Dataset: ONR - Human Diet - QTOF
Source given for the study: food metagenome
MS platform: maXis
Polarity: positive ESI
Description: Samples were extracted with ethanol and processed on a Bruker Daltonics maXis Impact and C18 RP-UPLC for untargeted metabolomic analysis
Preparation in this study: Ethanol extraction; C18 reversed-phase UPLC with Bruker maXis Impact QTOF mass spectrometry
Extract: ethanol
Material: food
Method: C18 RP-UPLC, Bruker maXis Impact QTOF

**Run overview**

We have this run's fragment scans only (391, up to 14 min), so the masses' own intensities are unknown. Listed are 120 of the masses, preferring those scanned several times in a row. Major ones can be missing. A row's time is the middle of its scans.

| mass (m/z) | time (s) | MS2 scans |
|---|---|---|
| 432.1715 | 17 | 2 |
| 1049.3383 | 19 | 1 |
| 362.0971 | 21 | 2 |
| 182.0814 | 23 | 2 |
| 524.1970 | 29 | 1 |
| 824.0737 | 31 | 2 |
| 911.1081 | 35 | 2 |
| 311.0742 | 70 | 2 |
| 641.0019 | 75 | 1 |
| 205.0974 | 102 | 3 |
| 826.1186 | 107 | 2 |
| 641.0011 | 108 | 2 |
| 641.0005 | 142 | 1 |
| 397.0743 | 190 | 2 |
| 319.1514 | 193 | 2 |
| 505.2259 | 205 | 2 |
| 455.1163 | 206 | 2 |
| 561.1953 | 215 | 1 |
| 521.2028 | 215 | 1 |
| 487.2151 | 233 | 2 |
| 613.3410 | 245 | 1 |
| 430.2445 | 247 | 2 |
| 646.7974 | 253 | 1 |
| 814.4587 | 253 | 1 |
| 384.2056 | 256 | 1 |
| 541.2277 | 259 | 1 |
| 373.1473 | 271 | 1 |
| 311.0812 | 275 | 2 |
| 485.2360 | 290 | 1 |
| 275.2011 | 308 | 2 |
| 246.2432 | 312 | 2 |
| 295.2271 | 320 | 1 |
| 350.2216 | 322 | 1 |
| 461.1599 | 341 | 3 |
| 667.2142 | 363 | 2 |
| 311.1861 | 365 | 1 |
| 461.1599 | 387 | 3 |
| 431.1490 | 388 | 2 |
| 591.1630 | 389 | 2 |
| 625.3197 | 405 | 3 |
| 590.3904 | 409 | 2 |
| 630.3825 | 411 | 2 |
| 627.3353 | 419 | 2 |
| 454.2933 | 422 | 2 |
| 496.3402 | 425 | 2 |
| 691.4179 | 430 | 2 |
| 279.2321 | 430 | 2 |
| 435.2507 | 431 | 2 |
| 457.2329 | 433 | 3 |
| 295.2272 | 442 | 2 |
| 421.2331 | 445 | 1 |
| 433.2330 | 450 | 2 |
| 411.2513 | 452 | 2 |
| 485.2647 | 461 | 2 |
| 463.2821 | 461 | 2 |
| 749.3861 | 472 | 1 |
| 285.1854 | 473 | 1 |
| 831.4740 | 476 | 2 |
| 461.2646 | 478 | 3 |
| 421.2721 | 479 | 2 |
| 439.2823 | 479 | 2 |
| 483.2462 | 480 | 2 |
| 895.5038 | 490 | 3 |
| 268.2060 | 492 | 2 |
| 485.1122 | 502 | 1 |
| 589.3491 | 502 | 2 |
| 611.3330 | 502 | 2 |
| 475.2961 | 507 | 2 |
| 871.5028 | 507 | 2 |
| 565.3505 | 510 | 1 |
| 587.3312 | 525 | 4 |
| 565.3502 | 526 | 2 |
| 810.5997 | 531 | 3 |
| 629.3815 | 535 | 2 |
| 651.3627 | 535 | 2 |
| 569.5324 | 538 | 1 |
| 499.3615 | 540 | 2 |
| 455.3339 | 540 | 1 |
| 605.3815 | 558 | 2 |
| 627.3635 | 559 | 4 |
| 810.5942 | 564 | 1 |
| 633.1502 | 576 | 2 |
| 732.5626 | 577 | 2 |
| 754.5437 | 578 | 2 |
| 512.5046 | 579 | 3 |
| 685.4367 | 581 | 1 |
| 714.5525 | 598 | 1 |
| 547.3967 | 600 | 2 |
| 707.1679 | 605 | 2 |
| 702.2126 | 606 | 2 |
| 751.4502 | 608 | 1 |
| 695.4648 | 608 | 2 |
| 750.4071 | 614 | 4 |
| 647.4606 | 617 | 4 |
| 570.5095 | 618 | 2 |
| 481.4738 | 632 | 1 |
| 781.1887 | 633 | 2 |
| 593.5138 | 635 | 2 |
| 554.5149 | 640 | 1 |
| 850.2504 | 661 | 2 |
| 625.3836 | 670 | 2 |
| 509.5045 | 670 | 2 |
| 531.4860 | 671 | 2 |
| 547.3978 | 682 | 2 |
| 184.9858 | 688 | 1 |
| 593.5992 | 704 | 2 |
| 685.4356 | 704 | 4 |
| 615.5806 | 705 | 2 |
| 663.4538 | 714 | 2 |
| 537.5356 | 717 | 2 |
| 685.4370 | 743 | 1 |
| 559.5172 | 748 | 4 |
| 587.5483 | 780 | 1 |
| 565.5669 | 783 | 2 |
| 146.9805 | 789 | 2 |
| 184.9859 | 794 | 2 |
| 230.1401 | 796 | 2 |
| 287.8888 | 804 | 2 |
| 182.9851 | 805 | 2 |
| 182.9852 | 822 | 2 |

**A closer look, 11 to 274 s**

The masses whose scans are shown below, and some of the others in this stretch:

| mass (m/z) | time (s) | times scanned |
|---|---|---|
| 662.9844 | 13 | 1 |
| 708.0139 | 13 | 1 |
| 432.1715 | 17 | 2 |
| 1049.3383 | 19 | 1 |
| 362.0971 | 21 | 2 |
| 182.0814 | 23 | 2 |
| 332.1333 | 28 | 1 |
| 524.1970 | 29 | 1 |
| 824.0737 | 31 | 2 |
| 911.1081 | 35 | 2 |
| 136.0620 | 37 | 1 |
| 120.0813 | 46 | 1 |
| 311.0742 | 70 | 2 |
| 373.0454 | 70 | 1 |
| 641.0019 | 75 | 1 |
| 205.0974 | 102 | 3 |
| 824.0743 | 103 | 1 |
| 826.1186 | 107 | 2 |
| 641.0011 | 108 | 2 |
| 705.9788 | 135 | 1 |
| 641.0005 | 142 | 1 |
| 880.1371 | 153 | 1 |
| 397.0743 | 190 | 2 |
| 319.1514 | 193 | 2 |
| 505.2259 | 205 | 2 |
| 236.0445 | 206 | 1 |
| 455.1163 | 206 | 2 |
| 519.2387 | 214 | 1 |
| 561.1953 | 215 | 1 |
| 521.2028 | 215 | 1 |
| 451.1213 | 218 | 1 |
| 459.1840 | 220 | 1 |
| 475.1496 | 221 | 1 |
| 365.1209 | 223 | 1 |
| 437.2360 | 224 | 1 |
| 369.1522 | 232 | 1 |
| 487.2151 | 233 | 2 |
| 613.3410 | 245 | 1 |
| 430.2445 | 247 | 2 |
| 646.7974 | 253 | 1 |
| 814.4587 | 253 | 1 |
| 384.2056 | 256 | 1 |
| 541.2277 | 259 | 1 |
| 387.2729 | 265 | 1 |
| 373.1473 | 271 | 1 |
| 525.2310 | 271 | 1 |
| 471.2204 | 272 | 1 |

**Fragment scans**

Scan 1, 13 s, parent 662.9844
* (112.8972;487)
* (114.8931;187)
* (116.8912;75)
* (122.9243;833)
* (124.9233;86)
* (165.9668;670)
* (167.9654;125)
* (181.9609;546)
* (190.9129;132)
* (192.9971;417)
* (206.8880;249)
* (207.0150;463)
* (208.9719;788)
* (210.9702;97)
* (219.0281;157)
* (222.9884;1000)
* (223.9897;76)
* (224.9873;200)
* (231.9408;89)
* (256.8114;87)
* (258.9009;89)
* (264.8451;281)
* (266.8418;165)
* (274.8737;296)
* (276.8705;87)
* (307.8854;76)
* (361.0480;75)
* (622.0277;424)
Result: Likely inorganic or metal-containing ion. (p = 0.65)

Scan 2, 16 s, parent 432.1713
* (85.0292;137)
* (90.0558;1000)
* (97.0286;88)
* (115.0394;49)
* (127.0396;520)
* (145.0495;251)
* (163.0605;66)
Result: Small ions: 163.0605 C6H11O5+, 127.0396 C6H7O3+, 97.0286 C5H5O2+, 85.0292 C4H5O2+. No confident formula. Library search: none.

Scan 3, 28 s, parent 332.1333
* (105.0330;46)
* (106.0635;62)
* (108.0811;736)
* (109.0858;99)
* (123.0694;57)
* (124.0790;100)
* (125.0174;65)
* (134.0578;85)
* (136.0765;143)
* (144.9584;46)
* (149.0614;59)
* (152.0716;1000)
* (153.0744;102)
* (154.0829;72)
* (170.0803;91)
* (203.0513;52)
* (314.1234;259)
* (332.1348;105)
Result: [M+H]+ of C14H21NO8; a weak lead is Pyridoxine + O-Hex, Cc1ncc(COC2OC(CO)C(O)C(O)C2O)c(CO)c1O or something close to it. (p = 0.67).
Peak formulas, by exact mass: 105.0330 C7H5O+; 108.0811 C7H10N+; 136.0765 C8H10NO+; 152.0716 C8H10NO2+; 314.1234 C14H20NO7+ loss of H2O; 332.1348 C14H22NO8+ precursor
Chance of each structure for C14H21NO8 [M+H]+: Pyridoxine + O-Hex, Cc1ncc(COC2OC(CO)C(O)C(O)C2O)c(CO)c1O 0.24; Cc1ncc(COCC2OC(O)C(O)C(O)C2O)c(CO)c1O 0.06; Cc1ncc(COC2(CO)OC(CO)C(O)C2O)c(CO)c1O 0.04; other 0.66

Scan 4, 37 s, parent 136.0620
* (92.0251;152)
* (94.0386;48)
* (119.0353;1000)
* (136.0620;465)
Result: The ion is C5H6N5+. (p = 1.00).
Peak formulas, by exact mass: 92.0251 C4H2N3+ loss of CH4N2; 119.0353 C5H3N4+ loss of NH3; 136.0620 C5H6N5+ precursor

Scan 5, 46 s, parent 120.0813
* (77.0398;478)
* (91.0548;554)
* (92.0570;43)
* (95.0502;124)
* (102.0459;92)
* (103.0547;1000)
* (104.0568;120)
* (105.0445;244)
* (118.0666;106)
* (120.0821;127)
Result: Ion formula probably C8H10N+. A better scan would help confirm this. (p = 0.89).
Peak formulas, by exact mass: 77.0398 C6H5+ loss of C2H5N; 91.0548 C7H7+ loss of CH3N; 103.0547 C8H7+ loss of NH3; 120.0821 C8H10N+ precursor

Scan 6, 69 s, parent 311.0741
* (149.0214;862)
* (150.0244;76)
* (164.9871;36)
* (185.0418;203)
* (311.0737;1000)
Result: C12H16NaO8+; most likely C12H16O8 as [M+Na]+. No structure assigned. (p = 0.99).
Peak formulas, by exact mass: 149.0214 C6H6NaO3+; 185.0418 C6H10NaO5+; 311.0737 C12H16NaO8+ precursor
Chance of each structure for C12H16O8 [M+Na]+: Cc1occc(=O)c1OC1OC(CO)C(O)C(O)C1O 0.10; Glucosylisomaltol, CC(=O)c1occc1OC1OC(CO)C(O)C(O)C1O 0.07; other 0.83

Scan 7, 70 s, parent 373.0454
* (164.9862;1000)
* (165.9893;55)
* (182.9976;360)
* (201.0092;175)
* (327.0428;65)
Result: Tentative formulas, best first: C12H13N4O8S+, score 0.54. Top candidate: [M+H]+ of C12H12N4O8S. If C12H13N4O8S+: peaks explained: 201.0092 C5H5N4O3S+, 182.9976 C5H3N4O2S+. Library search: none.

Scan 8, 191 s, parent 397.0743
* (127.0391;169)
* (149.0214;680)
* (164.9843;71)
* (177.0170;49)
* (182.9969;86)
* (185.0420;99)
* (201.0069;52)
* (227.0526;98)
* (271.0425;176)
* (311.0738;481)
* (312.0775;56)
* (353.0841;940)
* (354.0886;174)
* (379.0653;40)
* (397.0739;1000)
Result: C15H18NaO11+; most likely C15H18O11 as [M+Na]+. No structure assigned. (p = 0.96).
Peak formulas, by exact mass: 127.0391 C6H7O3+; 149.0214 C6H6NaO3+; 177.0170 C7H6NaO4+; 185.0420 C6H10NaO5+; 227.0526 C8H12NaO6+; 271.0425 C9H12NaO8+; 311.0738 C12H16NaO8+ loss of C3H2O3; 379.0653 C15H16NaO10+ loss of H2O; 397.0739 C15H18NaO11+ precursor
Chance of each structure for C15H18O11 [M+Na]+: Cc1occc(=O)c1OC1OC(COC(=O)CC(=O)O)C(O)C(O)C1O (in silico) 0.17; Cc1cc(OC2OC(COC(=O)CC(=O)O)C(O)C(O)C2O)cc(=O)o1 (in silico) 0.03; other 0.80

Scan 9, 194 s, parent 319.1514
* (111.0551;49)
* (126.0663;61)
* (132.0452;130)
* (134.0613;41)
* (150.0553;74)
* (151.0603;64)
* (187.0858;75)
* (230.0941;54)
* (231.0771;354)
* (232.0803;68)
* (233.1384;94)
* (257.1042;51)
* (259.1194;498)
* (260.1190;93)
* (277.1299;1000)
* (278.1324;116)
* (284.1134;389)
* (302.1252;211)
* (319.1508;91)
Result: Ion formula probably C14H19N6O3+. A better scan would help confirm this. (p = 0.75).
Peak formulas, by exact mass: 111.0551 C5H7N2O+; 126.0663 C5H8N3O+; 132.0452 C8H6NO+; 134.0613 C8H8NO+; 150.0553 C8H8NO2+; 230.0941 C12H12N3O2+ loss of C2H7N3O; 231.0771 C12H11N2O3+ loss of C2H8N4; 257.1042 C13H13N4O2+ loss of CH6N2O; 259.1194 C13H15N4O2+ loss of CH4N2O; 277.1299 C13H17N4O3+ loss of CH2N2; 302.1252 C14H16N5O3+ loss of NH3; 319.1508 C14H19N6O3+ precursor

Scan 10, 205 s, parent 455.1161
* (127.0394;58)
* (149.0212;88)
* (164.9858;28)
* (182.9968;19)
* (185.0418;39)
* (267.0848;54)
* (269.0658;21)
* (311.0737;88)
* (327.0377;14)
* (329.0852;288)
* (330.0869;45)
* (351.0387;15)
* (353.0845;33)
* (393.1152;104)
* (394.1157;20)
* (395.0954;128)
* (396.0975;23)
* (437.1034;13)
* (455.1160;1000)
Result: C18H24O12, seen as [M+Na]+. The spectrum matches Licoagroside B, Cc1occc(=O)c1OC1OC(COC(=O)CC(C)(O)CC(=O)O)C(O)C(O)C1O (MSI level 2). A positional isomer or stereoisomer could give the same spectrum.
Peak formulas, by exact mass: 127.0394 C6H7O3+; 149.0212 C6H6NaO3+; 185.0418 C6H10NaO5+; 267.0848 C11H16NaO6+; 269.0658 C12H13O7+; 311.0737 C12H16NaO8+; 329.0852 C12H18NaO9+; 353.0845 C14H18NaO9+; 395.0954 C16H20NaO10+ loss of C2H4O2; 455.1160 C18H24NaO12+ precursor

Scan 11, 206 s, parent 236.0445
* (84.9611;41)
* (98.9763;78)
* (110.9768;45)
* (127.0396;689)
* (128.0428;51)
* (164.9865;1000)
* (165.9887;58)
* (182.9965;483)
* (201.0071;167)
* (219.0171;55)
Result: Precursor loses H2O + NH3 to 201.0071. Small ions: 127.0396 C6H7O3+. No confident formula. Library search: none.

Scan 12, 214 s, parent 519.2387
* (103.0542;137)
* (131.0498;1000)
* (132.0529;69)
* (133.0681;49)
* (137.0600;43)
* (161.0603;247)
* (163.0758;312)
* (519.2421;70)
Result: Small ions: 103.0542 C8H7+. No confident formula. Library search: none.

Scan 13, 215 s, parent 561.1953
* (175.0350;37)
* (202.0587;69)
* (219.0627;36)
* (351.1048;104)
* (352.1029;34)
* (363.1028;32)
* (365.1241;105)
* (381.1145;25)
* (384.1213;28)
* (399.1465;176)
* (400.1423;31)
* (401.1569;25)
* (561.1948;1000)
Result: C26H34NaO12+; most likely C26H34O12 as [M+Na]+. No structure assigned.

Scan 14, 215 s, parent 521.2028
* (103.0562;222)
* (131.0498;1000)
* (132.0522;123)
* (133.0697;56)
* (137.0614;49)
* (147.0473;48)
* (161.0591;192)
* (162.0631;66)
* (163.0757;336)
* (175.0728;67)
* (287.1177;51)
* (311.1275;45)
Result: C26H34O12, [M+H-H2O]+, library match (level 2). SMILES COc1ccc(C(OC2OC(CO)C(O)C(O)C2O)C(CO)Oc2ccc(C=CCO)cc2OC)cc1O No standard was run, so an isomer is possible.
Peak formulas, by exact mass: 131.0498 C9H7O+; 163.0757 C10H11O2+

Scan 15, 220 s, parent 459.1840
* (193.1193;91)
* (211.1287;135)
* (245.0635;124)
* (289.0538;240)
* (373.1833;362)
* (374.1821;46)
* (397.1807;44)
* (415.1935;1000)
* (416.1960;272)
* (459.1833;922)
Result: Precursor loses C3H2O3 to 373.1833. No confident formula. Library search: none.

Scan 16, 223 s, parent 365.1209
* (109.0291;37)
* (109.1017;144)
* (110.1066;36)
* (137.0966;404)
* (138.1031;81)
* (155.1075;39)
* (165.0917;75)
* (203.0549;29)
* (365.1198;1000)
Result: Small ions: 165.0917 C10H13O2+, 155.1075 C9H15O2+, 138.1031 C7H12N3+, 137.0966 C9H13O+, 109.1017 C8H13+, 109.0291 C6H5O2+. Tentative formulas, best first: C14H17N6O6+, score 0.49. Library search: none.

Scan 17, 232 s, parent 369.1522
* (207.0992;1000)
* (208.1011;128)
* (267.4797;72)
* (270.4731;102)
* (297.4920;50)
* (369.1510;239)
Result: The ion is C16H26NaO8+. (p = 0.97).
Peak formulas, by exact mass: 207.0992 C10H16NaO3+; 369.1510 C16H26NaO8+ precursor

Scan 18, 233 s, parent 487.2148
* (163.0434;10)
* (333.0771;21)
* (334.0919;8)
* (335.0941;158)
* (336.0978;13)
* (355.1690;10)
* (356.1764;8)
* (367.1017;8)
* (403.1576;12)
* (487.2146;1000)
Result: Ion formula probably C21H36NaO11+. A better scan would help confirm this.

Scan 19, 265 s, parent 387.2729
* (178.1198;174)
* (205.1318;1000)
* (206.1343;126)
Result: The ion is C20H36N4NaO2+. (p = 0.98).
Peak formulas, by exact mass: 205.1318 C10H18N2NaO+

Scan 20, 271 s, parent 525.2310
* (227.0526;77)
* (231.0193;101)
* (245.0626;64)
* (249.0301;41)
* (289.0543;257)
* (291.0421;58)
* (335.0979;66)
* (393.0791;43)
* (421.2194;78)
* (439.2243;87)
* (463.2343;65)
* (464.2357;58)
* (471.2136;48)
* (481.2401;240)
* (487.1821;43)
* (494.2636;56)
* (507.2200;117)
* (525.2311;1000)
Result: The ion is C24H38NaO11+.

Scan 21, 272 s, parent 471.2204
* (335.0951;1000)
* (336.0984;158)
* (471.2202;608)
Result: C21H36NaO10+; most likely C21H36O10 as [M+Na]+. No structure assigned. (p = 0.96).
Peak formulas, by exact mass: 335.0951 C11H20NaO10+; 471.2202 C21H36NaO10+ precursor

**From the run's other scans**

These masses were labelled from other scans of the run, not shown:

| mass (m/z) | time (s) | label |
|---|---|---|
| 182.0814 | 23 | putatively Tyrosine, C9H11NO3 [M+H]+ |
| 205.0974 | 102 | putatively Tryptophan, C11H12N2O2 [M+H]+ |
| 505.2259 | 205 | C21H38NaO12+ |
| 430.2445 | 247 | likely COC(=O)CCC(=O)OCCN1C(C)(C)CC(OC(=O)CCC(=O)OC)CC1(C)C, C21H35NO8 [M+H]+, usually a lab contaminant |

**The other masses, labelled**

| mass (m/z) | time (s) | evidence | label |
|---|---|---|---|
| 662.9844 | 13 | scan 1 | probably an inorganic or metal-containing ion |
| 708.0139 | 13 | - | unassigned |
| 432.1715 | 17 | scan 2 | unassigned |
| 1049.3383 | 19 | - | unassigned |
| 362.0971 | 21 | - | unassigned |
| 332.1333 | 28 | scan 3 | tentatively Pyridoxine + O-Hex or an isomer, C14H21NO8 [M+H]+ |
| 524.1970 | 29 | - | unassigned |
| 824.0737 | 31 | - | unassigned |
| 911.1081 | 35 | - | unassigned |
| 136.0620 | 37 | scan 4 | C5H6N5+ |
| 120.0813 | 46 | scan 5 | tentatively C8H10N+ |
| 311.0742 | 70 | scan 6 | probably C12H16O8 [M+Na]+ |
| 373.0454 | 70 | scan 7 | unassigned |
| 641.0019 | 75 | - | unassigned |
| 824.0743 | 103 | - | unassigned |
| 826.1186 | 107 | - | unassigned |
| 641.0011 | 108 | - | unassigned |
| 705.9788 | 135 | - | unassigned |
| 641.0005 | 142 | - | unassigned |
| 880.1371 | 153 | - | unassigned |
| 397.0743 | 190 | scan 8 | probably C15H18O11 [M+Na]+ |
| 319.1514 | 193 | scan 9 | tentatively C14H19N6O3+ |
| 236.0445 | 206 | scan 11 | unassigned |
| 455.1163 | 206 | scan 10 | putatively Licoagroside B or an isomer, C18H24O12 [M+Na]+ |
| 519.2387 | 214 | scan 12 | unassigned |
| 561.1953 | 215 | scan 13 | probably C26H34O12 [M+Na]+ |
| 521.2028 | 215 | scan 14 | putatively COc1ccc(C(OC2OC(CO)C(O)C(O)C2O)C(CO)Oc2ccc(C=CCO)cc2OC)cc1O or an isomer, C26H34O12 [M+H-H2O]+ |
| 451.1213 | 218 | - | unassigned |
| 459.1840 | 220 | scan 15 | unassigned |
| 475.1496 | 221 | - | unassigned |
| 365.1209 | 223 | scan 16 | unassigned |
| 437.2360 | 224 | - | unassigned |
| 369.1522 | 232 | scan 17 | C16H26NaO8+ |
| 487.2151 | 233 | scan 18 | tentatively C21H36NaO11+ |
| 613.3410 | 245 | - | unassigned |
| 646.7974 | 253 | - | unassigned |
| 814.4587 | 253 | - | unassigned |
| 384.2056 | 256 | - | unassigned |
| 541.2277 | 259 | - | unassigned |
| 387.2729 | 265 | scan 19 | C20H36N4NaO2+ |
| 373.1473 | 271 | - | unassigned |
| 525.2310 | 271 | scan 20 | probably C24H38NaO11+ |
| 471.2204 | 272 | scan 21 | probably C21H36O10 [M+Na]+ |